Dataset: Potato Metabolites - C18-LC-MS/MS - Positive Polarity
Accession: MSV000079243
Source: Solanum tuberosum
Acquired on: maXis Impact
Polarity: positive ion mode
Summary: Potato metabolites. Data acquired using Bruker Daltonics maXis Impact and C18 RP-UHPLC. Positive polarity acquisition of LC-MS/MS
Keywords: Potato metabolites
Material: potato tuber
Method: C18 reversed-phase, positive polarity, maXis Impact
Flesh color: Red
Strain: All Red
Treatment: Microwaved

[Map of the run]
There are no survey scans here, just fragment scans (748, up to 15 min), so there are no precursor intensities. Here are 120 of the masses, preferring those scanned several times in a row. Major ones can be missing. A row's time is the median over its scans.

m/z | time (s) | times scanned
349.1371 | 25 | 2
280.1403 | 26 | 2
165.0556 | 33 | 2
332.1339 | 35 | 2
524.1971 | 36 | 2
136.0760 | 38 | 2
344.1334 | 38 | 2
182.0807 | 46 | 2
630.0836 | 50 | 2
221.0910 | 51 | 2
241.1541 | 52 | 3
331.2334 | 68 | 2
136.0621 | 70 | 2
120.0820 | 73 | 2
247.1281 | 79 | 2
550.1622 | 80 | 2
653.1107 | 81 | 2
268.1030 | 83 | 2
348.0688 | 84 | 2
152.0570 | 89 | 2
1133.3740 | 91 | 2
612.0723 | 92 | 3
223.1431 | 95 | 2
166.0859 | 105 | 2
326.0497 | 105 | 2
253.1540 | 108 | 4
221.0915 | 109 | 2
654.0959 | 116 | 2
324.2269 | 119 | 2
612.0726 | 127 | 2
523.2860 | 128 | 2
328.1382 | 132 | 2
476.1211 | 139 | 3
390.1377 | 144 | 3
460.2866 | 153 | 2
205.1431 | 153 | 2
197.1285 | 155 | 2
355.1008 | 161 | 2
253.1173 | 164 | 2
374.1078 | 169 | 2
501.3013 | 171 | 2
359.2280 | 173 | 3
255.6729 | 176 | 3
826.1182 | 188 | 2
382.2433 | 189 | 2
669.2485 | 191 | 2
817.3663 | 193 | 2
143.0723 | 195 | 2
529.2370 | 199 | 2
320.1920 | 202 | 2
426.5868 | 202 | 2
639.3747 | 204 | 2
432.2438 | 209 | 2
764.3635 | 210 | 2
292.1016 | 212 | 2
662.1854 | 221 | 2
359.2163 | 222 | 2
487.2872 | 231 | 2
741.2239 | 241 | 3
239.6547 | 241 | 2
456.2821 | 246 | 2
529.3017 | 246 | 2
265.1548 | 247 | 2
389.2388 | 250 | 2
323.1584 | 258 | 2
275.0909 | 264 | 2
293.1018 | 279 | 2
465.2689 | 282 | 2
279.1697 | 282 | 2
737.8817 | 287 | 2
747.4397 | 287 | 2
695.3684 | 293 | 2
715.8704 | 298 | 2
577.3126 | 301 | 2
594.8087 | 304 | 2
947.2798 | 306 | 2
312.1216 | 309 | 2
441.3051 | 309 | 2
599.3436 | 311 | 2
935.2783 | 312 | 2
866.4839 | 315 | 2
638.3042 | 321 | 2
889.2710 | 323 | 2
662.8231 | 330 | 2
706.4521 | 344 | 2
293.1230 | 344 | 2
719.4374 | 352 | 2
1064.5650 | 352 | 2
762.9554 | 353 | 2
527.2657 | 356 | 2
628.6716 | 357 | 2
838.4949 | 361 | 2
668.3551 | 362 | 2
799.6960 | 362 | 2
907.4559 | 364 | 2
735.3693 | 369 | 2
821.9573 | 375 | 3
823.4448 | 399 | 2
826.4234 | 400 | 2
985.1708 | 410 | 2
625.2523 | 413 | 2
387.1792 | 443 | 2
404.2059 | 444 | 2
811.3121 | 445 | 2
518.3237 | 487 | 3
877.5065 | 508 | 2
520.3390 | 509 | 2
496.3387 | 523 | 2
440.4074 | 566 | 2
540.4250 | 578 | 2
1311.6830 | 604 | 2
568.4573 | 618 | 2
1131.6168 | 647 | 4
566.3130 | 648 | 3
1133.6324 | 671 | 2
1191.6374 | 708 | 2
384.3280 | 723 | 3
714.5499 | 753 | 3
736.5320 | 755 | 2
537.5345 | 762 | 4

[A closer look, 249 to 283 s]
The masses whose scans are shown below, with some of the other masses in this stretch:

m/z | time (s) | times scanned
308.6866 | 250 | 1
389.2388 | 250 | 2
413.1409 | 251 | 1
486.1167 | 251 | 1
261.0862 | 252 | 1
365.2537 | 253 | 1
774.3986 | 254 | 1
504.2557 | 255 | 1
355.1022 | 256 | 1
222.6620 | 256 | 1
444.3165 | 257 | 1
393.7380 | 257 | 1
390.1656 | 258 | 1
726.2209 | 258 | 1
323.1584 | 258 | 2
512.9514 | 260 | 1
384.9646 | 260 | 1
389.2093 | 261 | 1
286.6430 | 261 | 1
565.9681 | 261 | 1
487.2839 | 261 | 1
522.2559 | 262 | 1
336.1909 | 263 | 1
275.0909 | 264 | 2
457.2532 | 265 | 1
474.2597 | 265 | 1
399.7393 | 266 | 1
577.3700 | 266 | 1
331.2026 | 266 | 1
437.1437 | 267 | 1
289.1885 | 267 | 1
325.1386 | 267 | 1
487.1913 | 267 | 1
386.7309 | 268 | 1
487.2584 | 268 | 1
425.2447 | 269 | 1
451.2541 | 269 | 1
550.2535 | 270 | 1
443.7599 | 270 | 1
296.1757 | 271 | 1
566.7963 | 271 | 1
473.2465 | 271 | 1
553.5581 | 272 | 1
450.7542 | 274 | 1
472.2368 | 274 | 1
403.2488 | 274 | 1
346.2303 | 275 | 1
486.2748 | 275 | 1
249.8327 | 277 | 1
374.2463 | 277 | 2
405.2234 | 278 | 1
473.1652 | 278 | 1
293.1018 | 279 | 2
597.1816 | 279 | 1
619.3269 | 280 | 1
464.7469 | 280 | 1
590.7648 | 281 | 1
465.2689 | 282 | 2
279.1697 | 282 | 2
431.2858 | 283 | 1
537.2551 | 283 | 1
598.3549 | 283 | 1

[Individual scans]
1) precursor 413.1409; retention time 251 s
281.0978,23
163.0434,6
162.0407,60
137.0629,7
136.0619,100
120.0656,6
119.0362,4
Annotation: [M+H]+, C15H20N6O8, CC(O)C(NC(=O)Nc1ncnc2c1ncn2C1OC(CO)C(O)C1O)C(=O)O, N6-Threonylcarbamoyladenosine [level 2] No standard was run, so an isomer is possible. Class: Nucleosides, nucleotides, and analogues > Purine nucleosides.
Peak formulas, by exact mass:
- 119.0362: C5H3N4+
- 136.0619: C5H6N5+ protonated adenine

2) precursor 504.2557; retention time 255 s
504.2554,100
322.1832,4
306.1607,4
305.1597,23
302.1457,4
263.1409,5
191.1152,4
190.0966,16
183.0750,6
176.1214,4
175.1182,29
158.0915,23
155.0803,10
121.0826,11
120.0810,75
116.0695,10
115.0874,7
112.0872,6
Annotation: C23H34N7O6+; most likely C23H33N7O6 as [M+H]+. No structure assigned.
Peak formulas, by exact mass:
- 112.0872: C5H10N3+
- 115.0874: C5H11N2O+
- 155.0803: C5H9N5O+•
- 175.1182: C6H15N4O2+
- 263.1409: C14H19N2O3+
- 302.1457: C11H20N5O5+
- 322.1832: C10H24N7O5+
- 504.2554: C23H34N7O6+ precursor
Ranked candidates for C23H33N7O6 [M+H]+:
- CC(NC(=O)C1CCC(=O)N1)C(=O)NC(Cc1ccccc1)C(=O)NC(CCCNC(=N)N)C(=O)O (in silico), p=22%
- something else, p=78%

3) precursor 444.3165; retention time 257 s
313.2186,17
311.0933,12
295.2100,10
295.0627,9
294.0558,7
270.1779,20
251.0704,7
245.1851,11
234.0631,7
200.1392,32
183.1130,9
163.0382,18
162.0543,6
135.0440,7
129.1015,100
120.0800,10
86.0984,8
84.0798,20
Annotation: C21H42N5O5+; most likely C21H41N5O5 as [M+H]+. No structure assigned. Class: Polypeptides.
Peak formulas, by exact mass:
- 84.0798: C5H10N+
- 135.0440: C8H7O2+
- 162.0543: C9H8NO2+
- 183.1130: C9H15N2O2+
- 200.1392: C9H18N3O2+
- 270.1779: C8H24N5O5+

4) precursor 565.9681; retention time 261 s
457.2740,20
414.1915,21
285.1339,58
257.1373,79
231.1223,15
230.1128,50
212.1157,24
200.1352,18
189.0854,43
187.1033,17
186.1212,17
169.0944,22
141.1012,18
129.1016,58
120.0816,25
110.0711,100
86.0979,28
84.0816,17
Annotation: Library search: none. No formula scored well. By mass alone: 84.0816 C5H10N+. Possible markers: 84.0816 (lysine or pipecolate immonium).

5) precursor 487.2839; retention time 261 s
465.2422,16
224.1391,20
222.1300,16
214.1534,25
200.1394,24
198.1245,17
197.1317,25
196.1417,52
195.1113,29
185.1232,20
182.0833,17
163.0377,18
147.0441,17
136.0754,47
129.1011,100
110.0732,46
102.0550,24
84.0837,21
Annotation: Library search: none. No formula scored well. By mass alone: 102.0550 C4H8NO2+.

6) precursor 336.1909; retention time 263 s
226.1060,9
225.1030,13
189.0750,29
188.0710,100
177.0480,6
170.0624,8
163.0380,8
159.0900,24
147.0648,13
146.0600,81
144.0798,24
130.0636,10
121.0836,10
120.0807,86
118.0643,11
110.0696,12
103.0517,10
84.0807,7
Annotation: C17H26N3O4+; most likely C17H25N3O4 as [M+H]+. No structure assigned.
Peak formulas, by exact mass:
- 84.0807: C5H10N+
- 118.0643: C8H8N+
- 146.0600: C9H8NO+
- 188.0710: C11H10NO2+
- 225.1030: C14H13N2O+

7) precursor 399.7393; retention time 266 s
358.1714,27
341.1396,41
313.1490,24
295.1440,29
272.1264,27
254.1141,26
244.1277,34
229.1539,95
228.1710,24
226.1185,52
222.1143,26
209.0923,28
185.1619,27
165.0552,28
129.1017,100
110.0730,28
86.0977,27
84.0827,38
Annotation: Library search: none. No formula scored well.

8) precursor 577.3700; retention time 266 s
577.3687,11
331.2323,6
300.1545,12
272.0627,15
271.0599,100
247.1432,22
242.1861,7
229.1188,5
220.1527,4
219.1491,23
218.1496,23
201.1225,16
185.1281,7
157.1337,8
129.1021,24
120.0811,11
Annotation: [M+H]+ of C29H48N6O6; a weak lead is CC(C)CC(NC(=O)C(N)CCCCN)C(=O)NC(C(=O)NC(Cc1ccccc1)C(=O)NC(C)C(=O)O)C(C)C or something close to it. A better scan would help confirm this.
Peak formulas, by exact mass:
- 157.1337: C8H17N2O+
- 185.1281: C9H17N2O2+
- 218.1496: C9H20N3O3+
- 219.1491: C13H19N2O+
- 242.1861: C12H24N3O2+
- 331.2323: C15H31N4O4+
- 577.3687: C29H49N6O6+ precursor

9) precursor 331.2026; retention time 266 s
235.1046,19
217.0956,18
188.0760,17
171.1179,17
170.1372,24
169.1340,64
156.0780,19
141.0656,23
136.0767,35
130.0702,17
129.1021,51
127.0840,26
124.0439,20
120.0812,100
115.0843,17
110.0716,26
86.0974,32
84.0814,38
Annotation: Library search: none. No formula scored well. By mass alone: 171.1179 C13H15+, 141.0656 C6H9N2O2+, 136.0767 C8H10NO+, 86.0974 C5H12N+, 84.0814 C5H10N+. Possible markers: 136.0767 (tyrosine immonium), 86.0974 (leucine or isoleucine immonium), 84.0814 (lysine or pipecolate immonium).

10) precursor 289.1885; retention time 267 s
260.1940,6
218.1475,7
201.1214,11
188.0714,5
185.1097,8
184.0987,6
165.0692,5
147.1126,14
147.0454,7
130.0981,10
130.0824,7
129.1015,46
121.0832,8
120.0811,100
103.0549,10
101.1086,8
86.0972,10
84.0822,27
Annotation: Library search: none. No formula scored well. By mass alone: 147.1126 C6H15N2O2+, 86.0972 C5H12N+.

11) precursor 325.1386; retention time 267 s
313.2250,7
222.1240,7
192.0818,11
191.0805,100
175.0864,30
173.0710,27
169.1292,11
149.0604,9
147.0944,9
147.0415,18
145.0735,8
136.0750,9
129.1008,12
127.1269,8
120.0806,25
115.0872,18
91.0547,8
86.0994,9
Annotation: C15H21N2O6+; most likely C15H20N2O6 as [M+H]+. No structure assigned.
Peak formulas, by exact mass:
- 91.0547: C7H7+
- 115.0872: C5H11N2O+
- 136.0750: C8H10NO+
- 149.0604: C9H9O2+
- 173.0710: C10H9N2O+
- 175.0864: C10H11N2O+
- 191.0805: C10H11N2O2+

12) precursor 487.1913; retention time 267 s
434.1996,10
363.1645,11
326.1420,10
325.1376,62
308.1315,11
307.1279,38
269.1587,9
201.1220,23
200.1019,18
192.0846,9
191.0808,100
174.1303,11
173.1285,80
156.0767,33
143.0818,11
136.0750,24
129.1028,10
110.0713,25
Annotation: C21H31N2O11+; most likely C21H30N2O11 as [M+H]+. No structure assigned. A better scan would help confirm this.
Peak formulas, by exact mass:
- 136.0750: C8H10NO+
- 143.0818: C6H11N2O2+
- 173.1285: C8H17N2O2+
- 191.0808: C10H11N2O2+
- 269.1587: C11H25O7+
- 307.1279: C15H19N2O5+
- 363.1645: C16H27O9+

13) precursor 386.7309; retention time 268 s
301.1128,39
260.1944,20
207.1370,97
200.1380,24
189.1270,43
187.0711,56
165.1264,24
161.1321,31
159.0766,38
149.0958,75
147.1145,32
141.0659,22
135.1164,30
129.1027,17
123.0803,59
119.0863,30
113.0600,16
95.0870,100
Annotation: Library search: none. No formula scored well. By mass alone: 161.1321 C12H17+, 141.0659 C6H9N2O2+, 135.1164 C10H15+, 119.0863 C9H11+.

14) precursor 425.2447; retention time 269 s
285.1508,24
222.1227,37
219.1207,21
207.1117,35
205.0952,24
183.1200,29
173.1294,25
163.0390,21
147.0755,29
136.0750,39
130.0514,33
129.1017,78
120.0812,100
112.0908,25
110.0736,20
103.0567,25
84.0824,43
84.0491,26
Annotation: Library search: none. No formula scored well. By mass alone: 147.0755 C5H11N2O3+.

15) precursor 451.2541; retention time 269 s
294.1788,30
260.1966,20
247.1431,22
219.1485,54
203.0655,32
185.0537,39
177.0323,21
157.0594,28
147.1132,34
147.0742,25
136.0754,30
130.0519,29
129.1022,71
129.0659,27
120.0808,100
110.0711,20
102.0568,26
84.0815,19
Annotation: C22H35N4O6+; most likely C22H34N4O6 as [M+H]+. No structure assigned. Class: Polypeptides. A better scan would help confirm this.
Peak formulas, by exact mass:
- 84.0815: C5H10N+
- 110.0711: C5H8N3+
- 129.0659: C5H9N2O2+
- 130.0519: C8H6N2+•
- 136.0754: C8H10NO+
- 147.1132: C6H15N2O2+
- 203.0655: C7H11N2O5+
- 219.1485: C13H19N2O+
- 247.1431: C14H19N2O2+
- 260.1966: C12H26N3O3+
Ranked candidates for C22H34N4O6 [M+H]+:
- CC(C)C(NC(=O)C(N)Cc1ccccc1)C(=O)NC(C(=O)NC(CO)C(=O)O)C(C)C (in silico), p=13%
- something else, p=87%

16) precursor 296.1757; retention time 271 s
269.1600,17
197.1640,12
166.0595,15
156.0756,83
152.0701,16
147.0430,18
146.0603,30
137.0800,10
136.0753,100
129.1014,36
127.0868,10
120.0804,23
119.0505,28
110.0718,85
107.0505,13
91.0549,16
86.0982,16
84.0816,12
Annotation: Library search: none. No formula scored well. By mass alone: 91.0549 C7H7+, 84.0816 C5H10N+. Possible markers: 91.0549 (benzyl or tropylium).

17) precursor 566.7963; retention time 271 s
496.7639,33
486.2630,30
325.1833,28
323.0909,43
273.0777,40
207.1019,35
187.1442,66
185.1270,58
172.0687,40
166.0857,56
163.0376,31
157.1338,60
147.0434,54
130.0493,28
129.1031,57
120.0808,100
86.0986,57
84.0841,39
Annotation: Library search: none. No formula scored well.

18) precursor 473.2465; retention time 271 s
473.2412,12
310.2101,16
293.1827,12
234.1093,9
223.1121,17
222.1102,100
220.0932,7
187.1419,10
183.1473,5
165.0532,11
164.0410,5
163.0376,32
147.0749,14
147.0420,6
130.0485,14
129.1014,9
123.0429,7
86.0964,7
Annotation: C25H34N3O6+; most likely C25H33N3O6 as [M+H]+. No structure assigned. What was isolated is the M+1 isotope of that ion.

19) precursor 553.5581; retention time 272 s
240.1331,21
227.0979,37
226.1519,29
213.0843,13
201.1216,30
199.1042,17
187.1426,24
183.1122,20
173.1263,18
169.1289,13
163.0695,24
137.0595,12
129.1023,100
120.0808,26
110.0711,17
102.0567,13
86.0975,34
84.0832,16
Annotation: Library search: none. No formula scored well. By mass alone: 86.0975 C5H12N+. Possible markers: 86.0975 (leucine or isoleucine immonium).

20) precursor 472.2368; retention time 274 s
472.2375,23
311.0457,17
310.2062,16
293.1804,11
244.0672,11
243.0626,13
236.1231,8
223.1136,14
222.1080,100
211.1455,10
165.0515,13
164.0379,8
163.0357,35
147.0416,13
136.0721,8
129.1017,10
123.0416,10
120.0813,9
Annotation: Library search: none. No formula scored well.

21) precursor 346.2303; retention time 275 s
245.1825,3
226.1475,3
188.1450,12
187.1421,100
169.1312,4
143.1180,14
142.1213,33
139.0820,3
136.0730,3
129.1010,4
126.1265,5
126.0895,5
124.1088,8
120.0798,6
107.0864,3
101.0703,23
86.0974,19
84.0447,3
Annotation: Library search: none. No formula scored well. By mass alone: 101.0703 C4H9N2O+, 86.0974 C5H12N+. Possible markers: 86.0974 (leucine or isoleucine immonium).

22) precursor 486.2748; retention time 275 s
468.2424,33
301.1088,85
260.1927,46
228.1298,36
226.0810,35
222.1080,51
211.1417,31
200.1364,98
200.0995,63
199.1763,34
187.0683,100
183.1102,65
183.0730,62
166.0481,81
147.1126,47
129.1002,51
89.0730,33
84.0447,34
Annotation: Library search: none. No formula scored well. By mass alone: 147.1126 C6H15N2O2+, 84.0447 C4H6NO+. Possible markers: 84.0447 (glutamate or glutamine fragment).

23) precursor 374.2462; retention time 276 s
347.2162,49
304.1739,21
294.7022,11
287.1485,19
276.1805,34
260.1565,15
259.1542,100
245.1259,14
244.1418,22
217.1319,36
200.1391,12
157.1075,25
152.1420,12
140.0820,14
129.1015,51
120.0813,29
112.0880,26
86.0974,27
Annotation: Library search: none. No formula scored well. By mass alone: 86.0974 C5H12N+. Possible markers: 86.0974 (leucine or isoleucine immonium).

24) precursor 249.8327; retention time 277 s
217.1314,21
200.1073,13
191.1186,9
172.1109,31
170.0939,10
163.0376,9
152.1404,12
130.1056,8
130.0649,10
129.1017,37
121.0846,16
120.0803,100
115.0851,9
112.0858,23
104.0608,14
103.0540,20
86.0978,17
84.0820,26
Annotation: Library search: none. No formula scored well.

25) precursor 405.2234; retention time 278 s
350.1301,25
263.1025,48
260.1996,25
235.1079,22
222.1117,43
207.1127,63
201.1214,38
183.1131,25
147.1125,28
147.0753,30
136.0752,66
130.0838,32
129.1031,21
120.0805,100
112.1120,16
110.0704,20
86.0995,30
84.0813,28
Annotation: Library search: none. No formula scored well. By mass alone: 147.1125 C6H15N2O2+, 112.1120 C7H14N+, 84.0813 C5H10N+. Possible markers: 84.0813 (lysine or pipecolate immonium).

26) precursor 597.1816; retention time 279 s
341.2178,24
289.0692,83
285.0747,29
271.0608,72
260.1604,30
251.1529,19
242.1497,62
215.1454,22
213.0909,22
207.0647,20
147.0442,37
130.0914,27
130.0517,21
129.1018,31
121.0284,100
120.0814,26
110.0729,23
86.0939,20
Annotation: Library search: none. No formula scored well.

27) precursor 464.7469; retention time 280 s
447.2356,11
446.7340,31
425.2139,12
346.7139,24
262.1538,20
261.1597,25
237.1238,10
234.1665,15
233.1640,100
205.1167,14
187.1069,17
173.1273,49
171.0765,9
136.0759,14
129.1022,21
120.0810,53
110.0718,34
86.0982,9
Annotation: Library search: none. No formula scored well.

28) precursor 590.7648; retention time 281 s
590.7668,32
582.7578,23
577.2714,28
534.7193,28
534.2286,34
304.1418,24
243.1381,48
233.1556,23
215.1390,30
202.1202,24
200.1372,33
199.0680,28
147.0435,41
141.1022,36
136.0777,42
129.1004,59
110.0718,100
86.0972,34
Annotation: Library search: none. No formula scored well. By mass alone: 86.0972 C5H12N+. Possible markers: 86.0972 (leucine or isoleucine immonium).

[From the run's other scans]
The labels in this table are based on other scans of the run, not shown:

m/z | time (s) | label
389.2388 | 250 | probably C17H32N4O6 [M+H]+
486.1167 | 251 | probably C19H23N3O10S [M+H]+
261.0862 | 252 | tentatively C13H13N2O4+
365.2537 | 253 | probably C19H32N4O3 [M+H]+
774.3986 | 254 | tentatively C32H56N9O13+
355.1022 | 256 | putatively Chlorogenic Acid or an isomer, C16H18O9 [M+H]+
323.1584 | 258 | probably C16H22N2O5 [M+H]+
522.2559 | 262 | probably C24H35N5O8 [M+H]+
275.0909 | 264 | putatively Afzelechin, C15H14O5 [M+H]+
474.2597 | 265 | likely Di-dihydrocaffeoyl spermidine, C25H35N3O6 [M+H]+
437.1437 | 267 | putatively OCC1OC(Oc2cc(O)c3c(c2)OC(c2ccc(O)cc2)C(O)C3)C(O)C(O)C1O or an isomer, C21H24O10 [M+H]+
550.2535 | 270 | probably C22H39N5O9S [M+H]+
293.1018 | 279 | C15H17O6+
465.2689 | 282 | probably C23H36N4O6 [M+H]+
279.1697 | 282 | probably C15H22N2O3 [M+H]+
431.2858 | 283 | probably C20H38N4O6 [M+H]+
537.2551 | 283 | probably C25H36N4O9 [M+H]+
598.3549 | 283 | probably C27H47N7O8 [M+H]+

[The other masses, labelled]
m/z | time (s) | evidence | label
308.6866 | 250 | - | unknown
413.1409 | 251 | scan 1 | putatively N6-Threonylcarbamoyladenosine, C15H20N6O8 [M+H]+
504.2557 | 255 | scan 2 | probably C23H33N7O6 [M+H]+
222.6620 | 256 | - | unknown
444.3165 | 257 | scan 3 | probably C21H41N5O5 [M+H]+
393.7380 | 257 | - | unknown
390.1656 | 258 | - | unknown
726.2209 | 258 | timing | probably [2M+NH4]+ of the molecule that gives 355.1022 (putatively Chlorogenic Acid or an isomer)
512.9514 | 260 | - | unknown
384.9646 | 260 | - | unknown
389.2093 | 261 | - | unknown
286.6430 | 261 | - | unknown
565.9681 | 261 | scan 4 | unknown
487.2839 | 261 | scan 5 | unknown
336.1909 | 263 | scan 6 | probably C17H25N3O4 [M+H]+
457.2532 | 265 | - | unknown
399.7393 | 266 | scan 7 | unknown
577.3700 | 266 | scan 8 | tentatively CC(C)CC(NC(=O)C(N)CCCCN)C(=O)NC(C(=O)NC(Cc1ccccc1)C(=O)NC(C)C(=O)O)C(C)C or an isomer, C29H48N6O6 [M+H]+
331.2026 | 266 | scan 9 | unknown
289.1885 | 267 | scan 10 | unknown
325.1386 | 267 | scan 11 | probably C15H20N2O6 [M+H]+
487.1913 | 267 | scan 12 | probably C21H30N2O11 [M+H]+
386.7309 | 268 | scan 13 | unknown
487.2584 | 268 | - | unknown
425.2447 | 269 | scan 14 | unknown
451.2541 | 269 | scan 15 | probably C22H34N4O6 [M+H]+
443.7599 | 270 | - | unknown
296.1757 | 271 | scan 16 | unknown
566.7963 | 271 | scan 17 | unknown
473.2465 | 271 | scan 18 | perhaps an isotope peak of C25H34N3O6+
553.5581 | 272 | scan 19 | unknown
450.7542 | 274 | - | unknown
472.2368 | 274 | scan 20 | unknown
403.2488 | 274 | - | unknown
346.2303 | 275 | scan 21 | unknown
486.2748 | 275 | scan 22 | unknown
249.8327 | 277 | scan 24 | unknown
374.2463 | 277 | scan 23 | unknown
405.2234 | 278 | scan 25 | unknown
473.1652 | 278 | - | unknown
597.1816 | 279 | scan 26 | unknown
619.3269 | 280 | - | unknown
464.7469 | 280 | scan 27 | unknown
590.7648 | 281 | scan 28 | unknown

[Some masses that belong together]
- At 256 s, 2 masses probably come from one molecule, putatively Chlorogenic Acid or an isomer (C16H18O9): 355.1022 [M+H]+ and 726.2209 [2M+NH4]+.